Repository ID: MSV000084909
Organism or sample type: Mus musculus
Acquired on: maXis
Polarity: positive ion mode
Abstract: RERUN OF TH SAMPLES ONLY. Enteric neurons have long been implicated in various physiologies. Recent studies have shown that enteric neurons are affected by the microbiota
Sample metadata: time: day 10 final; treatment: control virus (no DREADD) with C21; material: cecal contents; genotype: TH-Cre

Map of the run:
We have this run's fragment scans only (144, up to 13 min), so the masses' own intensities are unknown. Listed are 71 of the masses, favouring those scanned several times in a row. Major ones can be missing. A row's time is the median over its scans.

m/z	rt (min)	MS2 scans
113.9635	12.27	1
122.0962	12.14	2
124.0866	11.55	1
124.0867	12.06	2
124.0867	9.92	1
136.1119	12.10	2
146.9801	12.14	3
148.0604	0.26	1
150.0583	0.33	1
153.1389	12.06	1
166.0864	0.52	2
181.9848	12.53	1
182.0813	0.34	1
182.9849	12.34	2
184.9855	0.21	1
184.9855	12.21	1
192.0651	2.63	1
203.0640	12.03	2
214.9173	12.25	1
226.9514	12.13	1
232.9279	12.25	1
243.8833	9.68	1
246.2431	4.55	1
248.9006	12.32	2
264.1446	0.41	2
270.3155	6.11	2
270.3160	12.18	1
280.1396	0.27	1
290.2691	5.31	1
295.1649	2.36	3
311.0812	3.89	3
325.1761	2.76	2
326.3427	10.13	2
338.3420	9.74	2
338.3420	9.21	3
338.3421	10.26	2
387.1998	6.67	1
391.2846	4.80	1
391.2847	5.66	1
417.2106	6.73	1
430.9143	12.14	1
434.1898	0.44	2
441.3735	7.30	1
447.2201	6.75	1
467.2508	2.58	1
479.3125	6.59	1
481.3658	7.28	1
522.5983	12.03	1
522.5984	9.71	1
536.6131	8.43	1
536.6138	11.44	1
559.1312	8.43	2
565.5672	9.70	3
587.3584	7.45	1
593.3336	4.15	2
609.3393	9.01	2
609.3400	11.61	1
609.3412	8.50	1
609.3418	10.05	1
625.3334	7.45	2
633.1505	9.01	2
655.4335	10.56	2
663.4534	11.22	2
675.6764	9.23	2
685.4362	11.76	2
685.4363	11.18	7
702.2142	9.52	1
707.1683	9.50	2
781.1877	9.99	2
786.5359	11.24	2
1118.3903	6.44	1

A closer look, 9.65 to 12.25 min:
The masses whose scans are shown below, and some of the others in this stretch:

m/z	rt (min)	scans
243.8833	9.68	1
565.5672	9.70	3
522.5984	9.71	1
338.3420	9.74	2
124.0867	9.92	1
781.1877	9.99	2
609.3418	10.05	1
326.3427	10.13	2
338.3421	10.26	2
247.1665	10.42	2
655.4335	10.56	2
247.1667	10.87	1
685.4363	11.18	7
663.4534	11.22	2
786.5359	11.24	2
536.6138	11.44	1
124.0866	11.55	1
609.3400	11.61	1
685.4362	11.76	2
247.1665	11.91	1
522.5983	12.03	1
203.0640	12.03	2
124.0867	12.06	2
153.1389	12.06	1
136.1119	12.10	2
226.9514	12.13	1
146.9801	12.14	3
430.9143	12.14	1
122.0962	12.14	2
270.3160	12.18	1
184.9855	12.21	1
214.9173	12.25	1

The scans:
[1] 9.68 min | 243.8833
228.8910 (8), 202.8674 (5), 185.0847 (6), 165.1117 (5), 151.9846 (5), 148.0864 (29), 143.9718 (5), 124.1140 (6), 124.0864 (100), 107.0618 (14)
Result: No confident formula. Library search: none.

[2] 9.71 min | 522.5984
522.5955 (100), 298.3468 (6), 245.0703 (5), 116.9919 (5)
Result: Composition C36H76N+; not identified further.

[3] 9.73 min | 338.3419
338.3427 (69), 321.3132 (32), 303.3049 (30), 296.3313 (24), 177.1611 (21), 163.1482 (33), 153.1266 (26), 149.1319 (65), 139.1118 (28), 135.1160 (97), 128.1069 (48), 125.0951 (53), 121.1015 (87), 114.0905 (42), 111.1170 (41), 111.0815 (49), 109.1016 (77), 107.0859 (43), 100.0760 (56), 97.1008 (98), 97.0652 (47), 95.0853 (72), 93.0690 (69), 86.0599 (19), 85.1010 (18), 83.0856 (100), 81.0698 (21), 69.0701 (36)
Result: Ion C22H44NO+, likely [M+H]+ of C22H43NO; structure open.
Peaks: 69.0701 C5H9+; 81.0698 C6H9+; 83.0856 C6H11+; 85.1010 C6H13+; 86.0599 C4H8NO+; 93.0690 C7H9+; 95.0853 C7H11+; 97.0652 C6H9O+; 97.1008 C7H13+; 100.0760 C5H10NO+; 107.0859 C8H11+; 109.1016 C8H13+; 111.1170 C8H15+; 114.0905 C6H12NO+; 121.1015 C9H13+; 125.0951 C8H13O+; 128.1069 C7H14NO+; 135.1160 C10H15+; 139.1118 C9H15O+; 149.1319 C11H17+; 153.1266 C10H17O+; 163.1482 C12H19+; 296.3313 C20H42N+; 303.3049 C22H39+; 321.3132 C22H41O+; 338.3427 C22H44NO+ precursor

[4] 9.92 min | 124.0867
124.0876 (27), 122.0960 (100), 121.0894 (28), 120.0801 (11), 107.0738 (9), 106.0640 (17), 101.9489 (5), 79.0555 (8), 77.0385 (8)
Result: Best ion formula, uncertain: C6H10N3+. This spectrum alone may not be enough to confirm it. Much of the strong signal is not assigned to this ion.

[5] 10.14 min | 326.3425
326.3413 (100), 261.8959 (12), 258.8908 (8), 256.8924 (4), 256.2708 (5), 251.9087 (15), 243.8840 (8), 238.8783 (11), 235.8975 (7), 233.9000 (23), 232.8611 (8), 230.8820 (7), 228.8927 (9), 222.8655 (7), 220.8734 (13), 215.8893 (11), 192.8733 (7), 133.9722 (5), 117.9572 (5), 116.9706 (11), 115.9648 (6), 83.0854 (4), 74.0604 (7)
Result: Fragments with one fitting formula: 83.0854 C6H11+, 74.0604 C3H8NO+. No confident formula. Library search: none.

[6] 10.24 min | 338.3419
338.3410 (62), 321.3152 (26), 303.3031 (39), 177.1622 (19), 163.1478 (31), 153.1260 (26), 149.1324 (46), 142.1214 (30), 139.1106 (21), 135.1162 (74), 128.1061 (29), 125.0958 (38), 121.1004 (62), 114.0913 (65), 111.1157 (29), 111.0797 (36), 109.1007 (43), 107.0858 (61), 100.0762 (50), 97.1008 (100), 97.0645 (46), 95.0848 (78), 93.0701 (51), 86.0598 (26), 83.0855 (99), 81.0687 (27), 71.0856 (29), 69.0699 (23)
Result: Ion C22H44NO+, likely [M+H]+ of C22H43NO; structure open. Likely class: Fatty Acyls.
Peaks: 69.0699 C5H9+; 71.0856 C5H11+; 81.0687 C6H9+; 83.0855 C6H11+; 86.0598 C4H8NO+; 93.0701 C7H9+; 95.0848 C7H11+; 97.0645 C6H9O+; 97.1008 C7H13+; 100.0762 C5H10NO+; 107.0858 C8H11+; 109.1007 C8H13+; 111.0797 C7H11O+; 111.1157 C8H15+; 114.0913 C6H12NO+; 121.1004 C9H13+; 125.0958 C8H13O+; 128.1061 C7H14NO+; 135.1162 C10H15+; 139.1106 C9H15O+; 142.1214 C8H16NO+; 149.1324 C11H17+; 163.1478 C12H19+; 303.3031 C22H39+; 321.3152 C22H41O+; 338.3410 C22H44NO+ precursor

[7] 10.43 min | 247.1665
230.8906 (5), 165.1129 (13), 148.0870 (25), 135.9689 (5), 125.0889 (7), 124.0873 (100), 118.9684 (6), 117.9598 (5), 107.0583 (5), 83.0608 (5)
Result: Best ion formula, uncertain: C12H19N6+.
Peaks: 83.0608 C4H7N2+; 124.0873 C6H10N3+; 148.0870 C8H10N3+; 165.1129 C8H13N4+

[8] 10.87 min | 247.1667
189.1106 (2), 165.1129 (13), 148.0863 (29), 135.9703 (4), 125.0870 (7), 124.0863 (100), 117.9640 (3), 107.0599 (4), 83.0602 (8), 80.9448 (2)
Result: Best ion formula, uncertain: C12H19N6+.
Peaks: 83.0602 C4H7N2+; 107.0599 C6H7N2+; 124.0863 C6H10N3+; 148.0863 C8H10N3+; 165.1129 C8H13N4+

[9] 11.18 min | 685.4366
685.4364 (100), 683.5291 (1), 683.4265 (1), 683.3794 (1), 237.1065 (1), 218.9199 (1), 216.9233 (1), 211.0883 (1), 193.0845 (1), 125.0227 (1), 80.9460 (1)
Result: Composition C42H63NaO4P+; not identified further. This ion alone may not settle the call.

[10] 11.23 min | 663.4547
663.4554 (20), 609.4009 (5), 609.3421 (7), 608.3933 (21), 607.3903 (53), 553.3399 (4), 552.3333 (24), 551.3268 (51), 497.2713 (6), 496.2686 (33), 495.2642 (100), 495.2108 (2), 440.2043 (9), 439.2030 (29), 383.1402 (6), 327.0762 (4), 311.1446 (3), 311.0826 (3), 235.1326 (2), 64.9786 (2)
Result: Level 2: Tris(2,4-di-tert-butylphenyl)phosphate | C42H63O4P | [M+H]+ | CC(C)(C)c1ccc(OP(=O)(Oc2ccc(C(C)(C)C)cc2C(C)(C)C)Oc2ccc(C(C)(C)C)cc2C(C)(C)C)c(C(C)(C)C)c1.
Peaks: 327.0762 C18H16O4P+; 383.1402 C22H24O4P+; 439.2030 C26H32O4P+; 495.2642 C30H40O4P+; 551.3268 C34H48O4P+; 552.3333 C34H49O4P+•; 607.3903 C38H56O4P+; 663.4554 C42H64O4P+ precursor

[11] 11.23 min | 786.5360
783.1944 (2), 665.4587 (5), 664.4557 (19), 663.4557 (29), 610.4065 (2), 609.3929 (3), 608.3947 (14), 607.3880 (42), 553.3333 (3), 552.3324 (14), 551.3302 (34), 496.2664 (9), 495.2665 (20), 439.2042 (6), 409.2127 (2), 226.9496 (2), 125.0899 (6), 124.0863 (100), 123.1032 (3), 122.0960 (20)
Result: Fragments with one fitting formula: 124.0863 C6H10N3+, 122.0960 C8H12N+. No confident formula. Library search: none.

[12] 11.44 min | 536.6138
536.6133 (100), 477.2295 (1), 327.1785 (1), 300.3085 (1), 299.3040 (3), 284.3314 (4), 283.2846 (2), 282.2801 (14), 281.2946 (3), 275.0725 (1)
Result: Best ion formula, uncertain: C37H78N+.

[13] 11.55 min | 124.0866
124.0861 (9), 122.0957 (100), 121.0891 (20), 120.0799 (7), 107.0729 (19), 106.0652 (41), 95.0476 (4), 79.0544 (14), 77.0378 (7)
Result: Best ion formula, uncertain: C6H10N3+. A better scan would help confirm this. Much of the strong signal is not assigned to this ion.

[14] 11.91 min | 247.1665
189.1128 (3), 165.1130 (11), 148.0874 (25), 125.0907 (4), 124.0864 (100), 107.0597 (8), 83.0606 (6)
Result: Best ion formula, uncertain: C12H19N6+.
Peaks: 83.0606 C4H7N2+; 107.0597 C6H7N2+; 124.0864 C6H10N3+; 148.0874 C8H10N3+; 165.1130 C8H13N4+

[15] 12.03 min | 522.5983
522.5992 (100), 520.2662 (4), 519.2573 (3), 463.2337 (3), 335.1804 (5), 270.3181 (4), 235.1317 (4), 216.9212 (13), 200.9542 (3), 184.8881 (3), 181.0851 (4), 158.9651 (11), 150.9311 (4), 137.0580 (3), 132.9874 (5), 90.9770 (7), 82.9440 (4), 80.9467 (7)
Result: Best ion formula, uncertain: C36H76N+. A better scan would help confirm this.

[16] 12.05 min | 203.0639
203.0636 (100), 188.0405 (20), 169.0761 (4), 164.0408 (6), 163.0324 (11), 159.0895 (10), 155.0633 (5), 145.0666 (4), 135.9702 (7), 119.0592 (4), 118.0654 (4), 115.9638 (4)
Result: Ion C11H11N2S+, likely [M+H]+ of C11H10N2S; structure open. Likely class: Benzimidazoles. A better scan would help confirm this.
Peaks: 118.0654 C8H8N+; 119.0592 C7H7N2+; 163.0324 C8H7N2S+; 164.0408 C8H8N2S+•; 169.0761 C11H9N2+; 188.0405 C10H8N2S+•; 203.0636 C11H11N2S+ precursor
Ranked candidates: 25% 1,6-dimethyl-[1,3]thiazolo[3,2-a]benzimidazole, Cc1ccc2c(c1)nc1scc(C)n12 as [M+H]+; 14% 1,4-dimethyl-[1,3]thiazolo[3,2-a]benzimidazol-4-ium, Cc1csc2n1c1ccccc1[n+]2C as [M]+; 9% Cc1ccc2nc3scc(C)n3c2c1 as [M+H]+ (in silico); 52% something else

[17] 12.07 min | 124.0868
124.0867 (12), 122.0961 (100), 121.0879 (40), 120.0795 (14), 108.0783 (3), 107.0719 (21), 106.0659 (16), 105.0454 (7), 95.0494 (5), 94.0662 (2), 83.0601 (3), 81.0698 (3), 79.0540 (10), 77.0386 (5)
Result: Best ion formula, uncertain: C6H10N3+. A better scan would help confirm this. Much of the strong signal is not assigned to this ion.

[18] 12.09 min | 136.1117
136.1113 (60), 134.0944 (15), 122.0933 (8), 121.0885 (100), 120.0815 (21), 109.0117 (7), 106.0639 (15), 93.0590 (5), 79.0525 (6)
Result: Composition C9H14N+; not identified further. A better scan would help confirm this.
Peaks: 120.0815 C8H10N+; 121.0885 C8H11N+•; 136.1113 C9H14N+ precursor

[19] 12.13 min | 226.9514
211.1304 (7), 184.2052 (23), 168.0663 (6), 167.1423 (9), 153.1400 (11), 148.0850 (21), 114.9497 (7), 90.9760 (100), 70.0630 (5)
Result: Likely salt cluster ion.

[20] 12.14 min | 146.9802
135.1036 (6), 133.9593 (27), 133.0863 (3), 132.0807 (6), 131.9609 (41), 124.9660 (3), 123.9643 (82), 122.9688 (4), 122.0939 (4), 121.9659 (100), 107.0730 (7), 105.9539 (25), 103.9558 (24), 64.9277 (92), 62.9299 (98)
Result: Likely inorganic or metal-containing ion.

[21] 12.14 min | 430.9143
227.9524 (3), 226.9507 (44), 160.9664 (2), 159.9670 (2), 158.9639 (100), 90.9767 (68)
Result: Likely salt cluster ion.

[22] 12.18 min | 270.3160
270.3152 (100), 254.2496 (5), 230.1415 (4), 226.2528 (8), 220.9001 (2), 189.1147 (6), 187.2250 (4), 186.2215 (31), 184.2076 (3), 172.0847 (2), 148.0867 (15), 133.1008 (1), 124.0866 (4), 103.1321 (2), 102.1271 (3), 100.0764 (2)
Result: Composition C18H40N+; not identified further.

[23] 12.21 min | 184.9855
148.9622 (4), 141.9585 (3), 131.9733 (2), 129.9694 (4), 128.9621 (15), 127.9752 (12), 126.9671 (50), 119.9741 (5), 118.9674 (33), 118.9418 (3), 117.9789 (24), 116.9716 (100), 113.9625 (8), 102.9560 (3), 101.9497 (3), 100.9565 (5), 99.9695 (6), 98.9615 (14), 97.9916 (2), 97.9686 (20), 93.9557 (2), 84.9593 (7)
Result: Likely inorganic or metal-containing ion.

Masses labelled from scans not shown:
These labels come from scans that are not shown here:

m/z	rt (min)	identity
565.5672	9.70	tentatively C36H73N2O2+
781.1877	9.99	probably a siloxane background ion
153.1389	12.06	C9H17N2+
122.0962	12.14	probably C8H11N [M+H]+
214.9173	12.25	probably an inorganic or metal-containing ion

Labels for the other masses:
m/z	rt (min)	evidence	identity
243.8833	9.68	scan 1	not assigned
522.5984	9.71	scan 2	probably C36H76N+
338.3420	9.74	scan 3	probably C22H43NO [M+H]+
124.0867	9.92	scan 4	tentatively C6H10N3+ (the spectrum may be mixed)
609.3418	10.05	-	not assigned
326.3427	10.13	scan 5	not assigned
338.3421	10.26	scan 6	probably C22H43NO [M+H]+
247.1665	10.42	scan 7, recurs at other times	tentatively C12H19N6+ (perhaps background, or a peak's tail)
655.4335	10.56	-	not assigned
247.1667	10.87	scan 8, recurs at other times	tentatively C12H19N6+ (perhaps background, or a peak's tail)
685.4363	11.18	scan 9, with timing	probably [M+Na]+ of the molecule that gives 663.4534 (putatively Tris(2,4-di-tert-butylphenyl)phosphate), usually a lab contaminant
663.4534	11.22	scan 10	putatively Tris(2,4-di-tert-butylphenyl)phosphate, C42H63O4P [M+H]+, usually a lab contaminant
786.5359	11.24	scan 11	not assigned
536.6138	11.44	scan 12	tentatively C37H78N+
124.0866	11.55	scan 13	tentatively C6H10N3+ (the spectrum may be mixed)
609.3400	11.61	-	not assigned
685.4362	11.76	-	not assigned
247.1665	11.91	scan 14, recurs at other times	tentatively C12H19N6+ (perhaps background, or a peak's tail)
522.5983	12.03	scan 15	tentatively C36H76N+
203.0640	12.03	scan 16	probably C11H10N2S [M+H]+
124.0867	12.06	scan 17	tentatively C6H10N3+ (the spectrum may be mixed)
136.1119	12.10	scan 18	probably C9H14N+
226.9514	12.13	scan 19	probably a salt cluster ion
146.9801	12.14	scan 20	probably an inorganic or metal-containing ion
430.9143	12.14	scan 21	probably a salt cluster ion
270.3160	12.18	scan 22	probably C18H40N+
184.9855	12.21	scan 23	probably an inorganic or metal-containing ion

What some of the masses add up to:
- At 11.22 min, 2 masses probably come from one molecule, putatively Tris(2,4-di-tert-butylphenyl)phosphate (C42H63O4P), usually a lab contaminant: 663.4534 [M+H]+ and 685.4363 [M+Na]+.